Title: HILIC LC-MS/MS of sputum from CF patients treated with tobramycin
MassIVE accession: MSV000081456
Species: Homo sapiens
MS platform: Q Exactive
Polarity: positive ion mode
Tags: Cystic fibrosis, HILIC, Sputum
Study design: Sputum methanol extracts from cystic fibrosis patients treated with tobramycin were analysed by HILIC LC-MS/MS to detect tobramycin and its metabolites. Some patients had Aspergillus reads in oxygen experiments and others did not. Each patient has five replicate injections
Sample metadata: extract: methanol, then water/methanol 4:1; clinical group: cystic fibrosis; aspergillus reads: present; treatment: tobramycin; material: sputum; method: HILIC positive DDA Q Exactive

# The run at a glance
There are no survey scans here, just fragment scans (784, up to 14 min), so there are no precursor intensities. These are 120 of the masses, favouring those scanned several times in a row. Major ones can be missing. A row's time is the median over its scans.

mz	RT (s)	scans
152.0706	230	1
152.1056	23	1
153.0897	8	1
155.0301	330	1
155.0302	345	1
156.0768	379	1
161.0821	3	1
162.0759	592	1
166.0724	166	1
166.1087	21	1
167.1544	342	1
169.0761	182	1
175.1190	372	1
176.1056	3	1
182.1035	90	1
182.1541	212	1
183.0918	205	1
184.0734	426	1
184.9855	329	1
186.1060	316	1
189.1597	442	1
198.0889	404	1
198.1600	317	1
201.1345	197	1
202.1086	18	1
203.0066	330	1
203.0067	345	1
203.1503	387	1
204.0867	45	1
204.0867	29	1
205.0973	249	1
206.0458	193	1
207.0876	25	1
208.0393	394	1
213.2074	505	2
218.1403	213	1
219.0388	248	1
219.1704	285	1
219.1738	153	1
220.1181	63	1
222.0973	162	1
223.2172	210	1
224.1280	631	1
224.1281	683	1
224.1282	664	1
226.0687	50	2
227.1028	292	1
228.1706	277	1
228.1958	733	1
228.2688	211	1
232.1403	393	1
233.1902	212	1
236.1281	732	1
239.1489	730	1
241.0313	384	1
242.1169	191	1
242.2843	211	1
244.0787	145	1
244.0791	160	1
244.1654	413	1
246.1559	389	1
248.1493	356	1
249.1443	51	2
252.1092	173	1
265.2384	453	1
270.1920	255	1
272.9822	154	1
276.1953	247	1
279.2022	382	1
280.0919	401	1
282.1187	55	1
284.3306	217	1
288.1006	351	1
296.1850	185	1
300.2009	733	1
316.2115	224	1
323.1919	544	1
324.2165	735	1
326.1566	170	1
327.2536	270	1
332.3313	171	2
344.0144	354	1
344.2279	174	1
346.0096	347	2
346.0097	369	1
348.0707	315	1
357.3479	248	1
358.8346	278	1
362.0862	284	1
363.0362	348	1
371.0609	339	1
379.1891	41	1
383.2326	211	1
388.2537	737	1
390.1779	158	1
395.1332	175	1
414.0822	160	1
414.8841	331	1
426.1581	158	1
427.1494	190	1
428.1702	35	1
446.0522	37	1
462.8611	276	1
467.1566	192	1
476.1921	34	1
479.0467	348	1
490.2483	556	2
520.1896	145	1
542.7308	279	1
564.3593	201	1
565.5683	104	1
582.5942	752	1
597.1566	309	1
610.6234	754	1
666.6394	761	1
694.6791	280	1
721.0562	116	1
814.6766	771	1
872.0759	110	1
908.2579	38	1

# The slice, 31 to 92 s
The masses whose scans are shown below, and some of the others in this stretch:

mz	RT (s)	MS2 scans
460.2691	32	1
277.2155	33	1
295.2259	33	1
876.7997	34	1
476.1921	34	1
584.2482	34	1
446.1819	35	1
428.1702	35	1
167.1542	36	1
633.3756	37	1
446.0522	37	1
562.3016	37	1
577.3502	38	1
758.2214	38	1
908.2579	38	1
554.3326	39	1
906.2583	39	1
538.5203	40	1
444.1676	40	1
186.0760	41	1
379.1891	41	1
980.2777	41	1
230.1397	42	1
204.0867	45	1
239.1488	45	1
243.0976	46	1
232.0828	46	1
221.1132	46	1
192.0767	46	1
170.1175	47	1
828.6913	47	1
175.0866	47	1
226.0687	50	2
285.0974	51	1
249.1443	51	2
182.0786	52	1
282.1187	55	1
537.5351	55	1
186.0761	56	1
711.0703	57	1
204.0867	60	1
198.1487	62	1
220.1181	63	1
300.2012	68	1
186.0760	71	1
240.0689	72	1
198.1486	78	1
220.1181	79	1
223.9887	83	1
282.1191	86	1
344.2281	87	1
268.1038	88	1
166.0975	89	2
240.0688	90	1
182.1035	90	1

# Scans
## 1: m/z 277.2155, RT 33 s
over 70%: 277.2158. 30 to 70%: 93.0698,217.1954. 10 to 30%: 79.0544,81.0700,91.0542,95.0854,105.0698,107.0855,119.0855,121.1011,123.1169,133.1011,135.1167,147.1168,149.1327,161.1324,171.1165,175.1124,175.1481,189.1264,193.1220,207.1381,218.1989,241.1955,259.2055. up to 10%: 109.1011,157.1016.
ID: Composition C18H29O2+; not identified further. (p = 1.00).
Assigned peaks: 79.0544 C6H7+ (loss of C12H22O2); 81.0700 C6H9+ (loss of C12H20O2); 91.0542 C7H7+ (loss of C11H22O2); 93.0698 C7H9+ (loss of C11H20O2); 95.0854 C7H11+ (loss of C11H18O2); 105.0698 C8H9+ (loss of C10H20O2); 107.0855 C8H11+ (loss of C10H18O2); 109.1011 C8H13+ (loss of C10H16O2); 119.0855 C9H11+ (loss of C9H18O2); 121.1011 C9H13+ (loss of C9H16O2); 123.1169 C9H15+ (loss of C9H14O2); 133.1011 C10H13+ (loss of C8H16O2); 135.1167 C10H15+ (loss of C8H14O2); 147.1168 C11H15+ (loss of C7H14O2); 149.1327 C11H17+ (loss of C7H12O2); 161.1324 C12H17+ (loss of C6H12O2); 175.1124 C12H15O+ (loss of C6H14O); 175.1481 C13H19+ (loss of C5H10O2); 193.1220 C12H17O2+ (loss of C6H12); 207.1381 C13H19O2+ (loss of C5H10); 217.1954 C16H25+ (loss of C2H4O2); 241.1955 C18H25+ (loss of 2 H2O); 259.2055 C18H27O+ (loss of H2O); 277.2158 C18H29O2+ precursor

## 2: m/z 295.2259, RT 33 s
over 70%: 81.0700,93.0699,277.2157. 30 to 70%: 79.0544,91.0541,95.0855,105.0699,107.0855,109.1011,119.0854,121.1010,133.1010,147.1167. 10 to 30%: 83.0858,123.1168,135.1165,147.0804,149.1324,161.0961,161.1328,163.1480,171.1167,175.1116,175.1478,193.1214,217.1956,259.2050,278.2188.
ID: Composition C18H31O3+; not identified further. (p = 1.00).
Assigned peaks: 79.0544 C6H7+; 81.0700 C6H9+; 83.0858 C6H11+; 91.0541 C7H7+; 93.0699 C7H9+; 95.0855 C7H11+; 105.0699 C8H9+ (loss of C10H22O3); 107.0855 C8H11+ (loss of C10H20O3); 109.1011 C8H13+ (loss of C10H18O3); 119.0854 C9H11+ (loss of C9H20O3); 121.1010 C9H13+ (loss of C9H18O3); 123.1168 C9H15+ (loss of C9H16O3); 133.1010 C10H13+ (loss of C8H18O3); 135.1165 C10H15+ (loss of C8H16O3); 147.0804 C10H11O+; 147.1167 C11H15+ (loss of C7H16O3); 149.1324 C11H17+ (loss of C7H14O3); 161.0961 C11H13O+; 161.1328 C12H17+ (loss of C6H14O3); 163.1480 C12H19+ (loss of C6H12O3); 175.1478 C13H19+ (loss of C5H12O3); 193.1214 C12H17O2+ (loss of C6H14O); 217.1956 C16H25+ (loss of C2H6O3); 259.2050 C18H27O+ (loss of 2 H2O); 277.2157 C18H29O2+ (loss of H2O)

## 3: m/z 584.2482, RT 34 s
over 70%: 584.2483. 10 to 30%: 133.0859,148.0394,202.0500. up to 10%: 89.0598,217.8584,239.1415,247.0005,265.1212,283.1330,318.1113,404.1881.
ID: Level 3: C31H37NO10 | [M+H]+ | Pyripyropene A or isomer | CC(=O)OCC1(C)C(OC(C)=O)CCC2(C)C1CC(OC(C)=O)C1(C)Oc3cc(-c4cccnc4)oc(=O)c3C(O)C21.
Assigned peaks: 148.0394 C8H6NO2+; 202.0500 C11H8NO3+; 283.1330 C18H19O3+; 584.2483 C31H38NO10+ precursor

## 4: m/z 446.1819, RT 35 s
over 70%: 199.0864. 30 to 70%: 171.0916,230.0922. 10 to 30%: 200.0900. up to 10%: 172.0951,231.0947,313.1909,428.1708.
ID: C24H23N5O4, seen as [M+H]+. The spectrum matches Fumiquinazoline a, c1ccc2c(=O)n3c(nc2c1)C(C)NC(=O)C3CC1(O)c2ccccc2N2C(=O)C(C)NC21 (MSI level 2).
Assigned peaks: 171.0916 C11H11N2+; 199.0864 C12H11N2O+; 230.0922 C12H12N3O2+ (*C1C(=O)NC(C)c2nc3ccccc3c(=O)n21); 428.1708 C24H22N5O3+ (loss of H2O)

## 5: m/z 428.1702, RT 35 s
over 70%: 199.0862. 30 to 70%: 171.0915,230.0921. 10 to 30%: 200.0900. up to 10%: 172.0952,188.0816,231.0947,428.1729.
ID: Comes out with scan 4, and together they fit one molecule, C24H23N5O4, as [M+H]+ there and [M+H-H2O]+ here. So this ion is probably C24H22N5O3+.
Assigned peaks: 171.0915 C11H11N2+; 188.0816 C10H10N3O+; 199.0862 C12H11N2O+; 230.0921 C12H12N3O2+ (loss of C12H10N2O); 428.1729 C24H22N5O3+ precursor

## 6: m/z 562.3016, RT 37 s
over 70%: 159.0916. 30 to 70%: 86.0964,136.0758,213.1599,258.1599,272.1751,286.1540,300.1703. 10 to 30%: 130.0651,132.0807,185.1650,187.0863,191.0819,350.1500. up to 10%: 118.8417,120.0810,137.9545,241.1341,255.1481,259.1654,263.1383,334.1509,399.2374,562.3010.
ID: Ion C31H40N5O5+, likely [M+H]+ of C31H39N5O5; structure open. (p = 0.98).
Assigned peaks: 86.0964 C5H12N+; 120.0810 C8H10N+; 130.0651 C9H8N+; 132.0807 C9H10N+; 136.0758 C8H10NO+; 159.0916 C10H11N2+; 185.1650 C10H21N2O+; 187.0863 C11H11N2O+; 191.0819 C10H11N2O2+; 213.1599 C11H21N2O2+; 241.1341 C15H17N2O+; 258.1599 C15H20N3O+; 263.1383 C14H19N2O3+; 272.1751 C16H22N3O+; 300.1703 C17H22N3O2+; 334.1509 C15H20N5O4+; 350.1500 C20H20N3O3+; 562.3010 C31H40N5O5+ precursor

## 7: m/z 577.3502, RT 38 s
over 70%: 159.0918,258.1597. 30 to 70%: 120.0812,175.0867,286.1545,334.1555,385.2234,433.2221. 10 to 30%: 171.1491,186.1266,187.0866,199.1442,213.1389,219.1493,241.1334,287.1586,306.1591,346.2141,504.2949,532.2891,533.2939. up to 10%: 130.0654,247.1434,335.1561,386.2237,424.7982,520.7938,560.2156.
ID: Best ion formula, uncertain: C32H45N6O4+. (p = 0.53).
Assigned peaks: 120.0812 C8H10N+; 130.0654 C9H8N+; 159.0918 C10H11N2+; 171.1491 C9H19N2O+; 175.0867 C10H11N2O+; 187.0866 C11H11N2O+; 199.1442 C10H19N2O2+; 213.1389 C14H17N2+; 219.1493 C13H19N2O+; 241.1334 C15H17N2O+; 247.1434 C14H19N2O2+; 258.1597 C15H20N3O+; 286.1545 C16H20N3O2+; 334.1555 C20H20N3O2+; 346.2141 C21H30O4+•; 385.2234 C21H29N4O3+ (loss of C11H16N2O)

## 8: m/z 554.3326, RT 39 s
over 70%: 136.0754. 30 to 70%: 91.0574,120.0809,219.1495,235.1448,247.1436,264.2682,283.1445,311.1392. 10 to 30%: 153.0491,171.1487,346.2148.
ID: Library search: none. No confident formula. Low-mass fragments fit 171.1487 C9H19N2O+, 136.0754 C8H10NO+, 120.0809 C8H10N+. Possible markers: 136.0754 (tyrosine immonium), 120.0809 (phenylalanine immonium).

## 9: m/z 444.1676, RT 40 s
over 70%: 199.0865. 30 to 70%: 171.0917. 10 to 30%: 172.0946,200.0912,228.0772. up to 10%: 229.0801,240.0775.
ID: Formula C24H21N5O4, ion [M+H]+. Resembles BRD-K35234321-001-01-9 (CC1C(=O)N2c3ccccc3C3(O)CC4C(=O)NC(C)(c5nc6ccccc6c(=O)n54)N1C23) but not peak for peak; possibly an isomer.
Assigned peaks: 171.0917 C11H11N2+; 199.0865 C12H11N2O+; 228.0772 C12H10N3O2+; 240.0775 C13H10N3O2+

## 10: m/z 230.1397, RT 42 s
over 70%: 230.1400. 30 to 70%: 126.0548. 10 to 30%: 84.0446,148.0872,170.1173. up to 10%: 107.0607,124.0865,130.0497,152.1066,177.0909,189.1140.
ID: Composition C12H16N5+; not identified further. A better scan would help confirm this.

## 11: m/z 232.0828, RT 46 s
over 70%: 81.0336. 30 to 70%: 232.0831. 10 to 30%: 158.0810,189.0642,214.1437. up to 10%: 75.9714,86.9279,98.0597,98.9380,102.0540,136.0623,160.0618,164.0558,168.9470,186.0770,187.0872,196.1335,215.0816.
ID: Tentatively N2-(Furan-2-yl)methyl-guanine, O=c1[nH]c(NCc2ccco2)nc2nc[nH]c12 or a related isomer (C10H9N5O2, [M+H]+). A better scan would help confirm this. (p = 0.60).
Assigned peaks: 81.0336 C5H5O+ (loss of C5H5N5O); 164.0558 C6H6N5O+ (loss of C4H4O); 186.0770 C9H8N5+ (loss of CH2O2); 189.0642 C8H7N5O+•; 232.0831 C10H10N5O2+ precursor
Possible structures for C10H9N5O2 [M+H]+ (probability): N2-(Furan-2-yl)methyl-guanine, O=c1[nH]c(NCc2ccco2)nc2nc[nH]c12 (0.37); 6-(furan-2-ylmethoxy)-7H-purin-2-amine, Nc1nc(OCc2ccco2)c2[nH]cnc2n1 (0.14); other (0.49)

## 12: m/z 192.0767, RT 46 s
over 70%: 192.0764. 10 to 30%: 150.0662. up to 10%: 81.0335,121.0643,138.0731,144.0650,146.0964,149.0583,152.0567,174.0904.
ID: Ion C9H10N3O2+, likely [M+H]+ of C9H9N3O2; structure open. (p = 0.85).
Assigned peaks: 81.0335 C5H5O+ (loss of C4H5N3O); 121.0643 C8H9O+ (loss of CHN3O); 149.0583 C7H7N3O+•; 150.0662 C7H8N3O+ (loss of C2H2O); 192.0764 C9H10N3O2+ precursor
Possible structures for C9H9N3O2 [M+H]+ (probability): CC(=O)Cc1cnc2cc[nH]c(=O)n12 (in silico) (0.14); N-(2-oxo-1,3-dihydrobenzimidazol-5-yl)acetamide, CC(=O)Nc1ccc2[nH]c(=O)[nH]c2c1 (0.03); other (0.83)

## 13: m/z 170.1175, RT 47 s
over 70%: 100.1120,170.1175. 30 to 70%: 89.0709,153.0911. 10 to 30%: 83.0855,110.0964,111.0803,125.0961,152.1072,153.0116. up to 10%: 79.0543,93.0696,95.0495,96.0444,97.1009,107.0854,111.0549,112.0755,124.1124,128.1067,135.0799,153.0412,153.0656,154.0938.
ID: Ion C9H16NO2+, likely [M+H]+ of C9H15NO2; structure open. (p = 0.85).
Assigned peaks: 83.0855 C6H11+ (loss of C3H5NO2); 93.0696 C7H9+ (loss of C2H7NO2); 97.1009 C7H13+ (loss of C2H3NO2); 100.1120 C6H14N+ (loss of C3H2O2); 110.0964 C7H12N+ (loss of C2H4O2); 111.0803 C7H11O+ (loss of C2H5NO); 125.0961 C8H13O+ (loss of CH3NO); 152.1072 C9H14NO+ (loss of H2O); 153.0911 C9H13O2+ (loss of NH3); 170.1175 C9H16NO2+ precursor

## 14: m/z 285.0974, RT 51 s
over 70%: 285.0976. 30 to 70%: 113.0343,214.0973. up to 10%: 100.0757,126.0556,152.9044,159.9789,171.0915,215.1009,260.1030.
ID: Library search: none. No confident formula. Low-mass fragments fit 171.0915 C11H11N2+, 113.0343 C4H5N2O2+, 100.0757 C5H10NO+.

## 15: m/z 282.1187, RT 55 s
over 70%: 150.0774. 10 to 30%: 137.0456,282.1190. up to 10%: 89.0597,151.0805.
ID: Composition C11H16N5O4+; not identified further. (p = 1.00). Likely class: Purine nucleosides.
Assigned peaks: 137.0456 C5H5N4O+ (loss of C6H11NO3); 150.0774 C6H8N5+ (loss of C5H8O4); 282.1190 C11H16N5O4+ precursor

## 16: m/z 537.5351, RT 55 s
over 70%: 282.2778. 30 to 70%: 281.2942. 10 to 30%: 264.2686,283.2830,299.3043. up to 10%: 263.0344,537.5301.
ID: Ion C34H69N2O2+, likely [M+H]+ of C34H68N2O2; structure open.

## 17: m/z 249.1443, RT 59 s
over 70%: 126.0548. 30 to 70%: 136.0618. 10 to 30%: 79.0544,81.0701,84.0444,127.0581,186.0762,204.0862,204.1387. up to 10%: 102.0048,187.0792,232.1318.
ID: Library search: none. No confident formula. Mass differences fit C2H7N to 204.0862. Low-mass fragments fit 136.0618 C5H6N5+, 84.0444 C4H6NO+, 81.0701 C6H9+, 79.0544 C6H7+. Possible markers: 136.0618 (protonated adenine), 84.0444 (glutamate or glutamine fragment).

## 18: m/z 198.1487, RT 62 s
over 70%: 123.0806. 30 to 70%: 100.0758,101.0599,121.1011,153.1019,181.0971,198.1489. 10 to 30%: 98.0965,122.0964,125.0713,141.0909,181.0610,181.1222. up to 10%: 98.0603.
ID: Ion C11H20NO2+, likely [M+H]+ of C11H19NO2; structure open. (p = 0.71).
Assigned peaks: 98.0603 C5H8NO+ (loss of C6H12O); 98.0965 C6H12N+ (loss of C5H8O2); 100.0758 C5H10NO+ (loss of C6H10O); 101.0599 C5H9O2+ (loss of C6H11N); 121.1011 C9H13+ (loss of C2H7NO2); 122.0964 C8H12N+ (loss of C3H8O2); 123.0806 C8H11O+ (loss of C3H9NO); 141.0909 C8H13O2+ (loss of C3H7N); 181.1222 C11H17O2+ (loss of NH3); 198.1489 C11H20NO2+ precursor

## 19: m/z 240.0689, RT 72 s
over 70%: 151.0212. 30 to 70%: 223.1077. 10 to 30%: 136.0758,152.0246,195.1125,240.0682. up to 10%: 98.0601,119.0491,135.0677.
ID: Ion C11H14NO3S+, likely [M+H]+ of C11H13NO3S; structure open. (p = 0.77).
Assigned peaks: 119.0491 C8H7O+ (loss of C3H7NO2S); 136.0758 C8H10NO+ (loss of C3H4O2S); 151.0212 C8H7OS+ (loss of C3H7NO2); 240.0682 C11H14NO3S+ precursor
Possible structures for C11H13NO3S [M+H]+ (probability): O=C(O)C1CSC(Cc2ccc(O)cc2)N1 (in silico) (0.17); other (0.83)

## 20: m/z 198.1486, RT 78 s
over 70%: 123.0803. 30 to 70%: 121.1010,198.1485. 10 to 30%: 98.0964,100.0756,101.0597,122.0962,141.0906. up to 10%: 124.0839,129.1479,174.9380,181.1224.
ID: Ion C11H20NO2+, likely [M+H]+ of C11H19NO2; structure open. (p = 0.89).
Assigned peaks: 98.0964 C6H12N+ (loss of C5H8O2); 100.0756 C5H10NO+ (loss of C6H10O); 101.0597 C5H9O2+ (loss of C6H11N); 121.1010 C9H13+ (loss of C2H7NO2); 122.0962 C8H12N+ (loss of C3H8O2); 123.0803 C8H11O+ (loss of C3H9NO); 141.0906 C8H13O2+ (loss of C3H7N); 181.1224 C11H17O2+ (loss of NH3); 198.1485 C11H20NO2+ precursor

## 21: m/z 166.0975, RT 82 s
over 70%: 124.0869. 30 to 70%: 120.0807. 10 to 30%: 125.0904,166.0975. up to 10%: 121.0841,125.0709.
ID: Ion C8H12N3O+, likely [M+H]+ of C8H11N3O; structure open. (p = 0.84).
Assigned peaks: 124.0869 C6H10N3+ (loss of C2H2O); 125.0709 C6H9N2O+ (loss of C2H3N); 166.0975 C8H12N3O+ precursor

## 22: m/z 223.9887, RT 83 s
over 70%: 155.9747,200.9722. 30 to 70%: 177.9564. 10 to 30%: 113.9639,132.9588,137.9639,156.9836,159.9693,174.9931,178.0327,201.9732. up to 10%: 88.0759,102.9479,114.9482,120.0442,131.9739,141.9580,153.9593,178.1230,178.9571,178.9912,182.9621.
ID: Reads as inorganic or metal-containing ion. (p = 0.80)

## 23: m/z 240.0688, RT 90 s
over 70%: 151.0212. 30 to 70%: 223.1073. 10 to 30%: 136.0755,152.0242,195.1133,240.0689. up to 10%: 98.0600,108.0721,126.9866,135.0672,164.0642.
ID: Best ion formula, uncertain: C11H14NO3S+. The call may need more than this one scan. (p = 0.78).
Assigned peaks: 98.0600 C5H8NO+ (loss of C6H6O2S); 136.0755 C8H10NO+ (loss of C3H4O2S); 151.0212 C8H7OS+ (loss of C3H7NO2); 240.0689 C11H14NO3S+ precursor
Possible structures for C11H13NO3S [M+H]+ (probability): O=C(O)C1CSC(Cc2ccc(O)cc2)N1 (in silico) (0.12); other (0.88)

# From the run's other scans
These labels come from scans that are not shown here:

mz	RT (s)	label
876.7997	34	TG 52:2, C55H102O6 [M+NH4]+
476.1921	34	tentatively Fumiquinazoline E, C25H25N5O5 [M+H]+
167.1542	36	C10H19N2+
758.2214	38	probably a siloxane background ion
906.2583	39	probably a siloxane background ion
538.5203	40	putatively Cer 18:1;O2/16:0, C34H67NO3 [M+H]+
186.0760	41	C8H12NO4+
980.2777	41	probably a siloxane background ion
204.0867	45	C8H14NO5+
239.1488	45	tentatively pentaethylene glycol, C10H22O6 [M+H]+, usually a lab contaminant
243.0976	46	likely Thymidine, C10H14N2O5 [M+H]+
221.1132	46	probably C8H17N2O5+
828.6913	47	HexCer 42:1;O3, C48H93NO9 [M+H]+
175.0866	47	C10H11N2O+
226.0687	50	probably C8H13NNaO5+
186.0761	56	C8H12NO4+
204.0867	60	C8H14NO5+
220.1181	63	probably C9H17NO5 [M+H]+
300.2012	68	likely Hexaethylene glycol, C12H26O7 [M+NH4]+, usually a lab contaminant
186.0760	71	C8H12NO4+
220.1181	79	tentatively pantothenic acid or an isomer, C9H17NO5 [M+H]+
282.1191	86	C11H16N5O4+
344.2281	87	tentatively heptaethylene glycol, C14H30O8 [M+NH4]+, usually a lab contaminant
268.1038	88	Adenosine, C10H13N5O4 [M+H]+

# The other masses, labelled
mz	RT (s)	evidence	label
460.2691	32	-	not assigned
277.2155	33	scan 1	C18H29O2+
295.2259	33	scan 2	C18H31O3+
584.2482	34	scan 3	tentatively Pyripyropene A or an isomer, C31H37NO10 [M+H]+
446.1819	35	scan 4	putatively Fumiquinazoline a, C24H23N5O4 [M+H]+
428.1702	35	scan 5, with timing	probably [M+H-H2O]+ of the molecule that gives 446.1819 (putatively Fumiquinazoline a)
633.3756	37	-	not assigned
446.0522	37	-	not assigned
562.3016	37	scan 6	probably C31H39N5O5 [M+H]+
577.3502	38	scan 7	tentatively C32H45N6O4+
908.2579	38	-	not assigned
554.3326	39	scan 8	not assigned
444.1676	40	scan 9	tentatively BRD-K35234321-001-01-9 or an isomer, C24H21N5O4 [M+H]+
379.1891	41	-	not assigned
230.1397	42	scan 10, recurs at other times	probably C12H16N5+ (perhaps background, or a peak's tail)
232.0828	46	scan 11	tentatively N2-(Furan-2-yl)methyl-guanine or an isomer, C10H9N5O2 [M+H]+
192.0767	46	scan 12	probably C9H9N3O2 [M+H]+
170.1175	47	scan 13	probably C9H15NO2 [M+H]+
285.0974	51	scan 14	not assigned
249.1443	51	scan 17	not assigned
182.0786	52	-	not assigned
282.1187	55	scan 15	C11H16N5O4+
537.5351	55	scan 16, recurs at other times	probably C34H68N2O2 [M+H]+ (perhaps background, or a peak's tail)
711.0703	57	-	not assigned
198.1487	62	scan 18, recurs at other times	probably C11H19NO2 [M+H]+ (perhaps background, or a peak's tail)
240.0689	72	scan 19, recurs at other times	probably C11H13NO3S [M+H]+ (perhaps background, or a peak's tail)
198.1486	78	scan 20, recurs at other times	probably C11H19NO2 [M+H]+ (perhaps background, or a peak's tail)
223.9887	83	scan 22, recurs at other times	probably an inorganic or metal-containing ion (perhaps background, or a peak's tail)
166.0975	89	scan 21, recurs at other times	probably C8H11N3O [M+H]+ (perhaps background, or a peak's tail)
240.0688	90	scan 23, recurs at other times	tentatively C11H14NO3S+ (perhaps background, or a peak's tail)
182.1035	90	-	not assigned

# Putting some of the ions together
- At 35 s, 2 masses probably come from one molecule, putatively Fumiquinazoline a (C24H23N5O4): 446.1819 [M+H]+ and 428.1702 [M+H-H2O]+.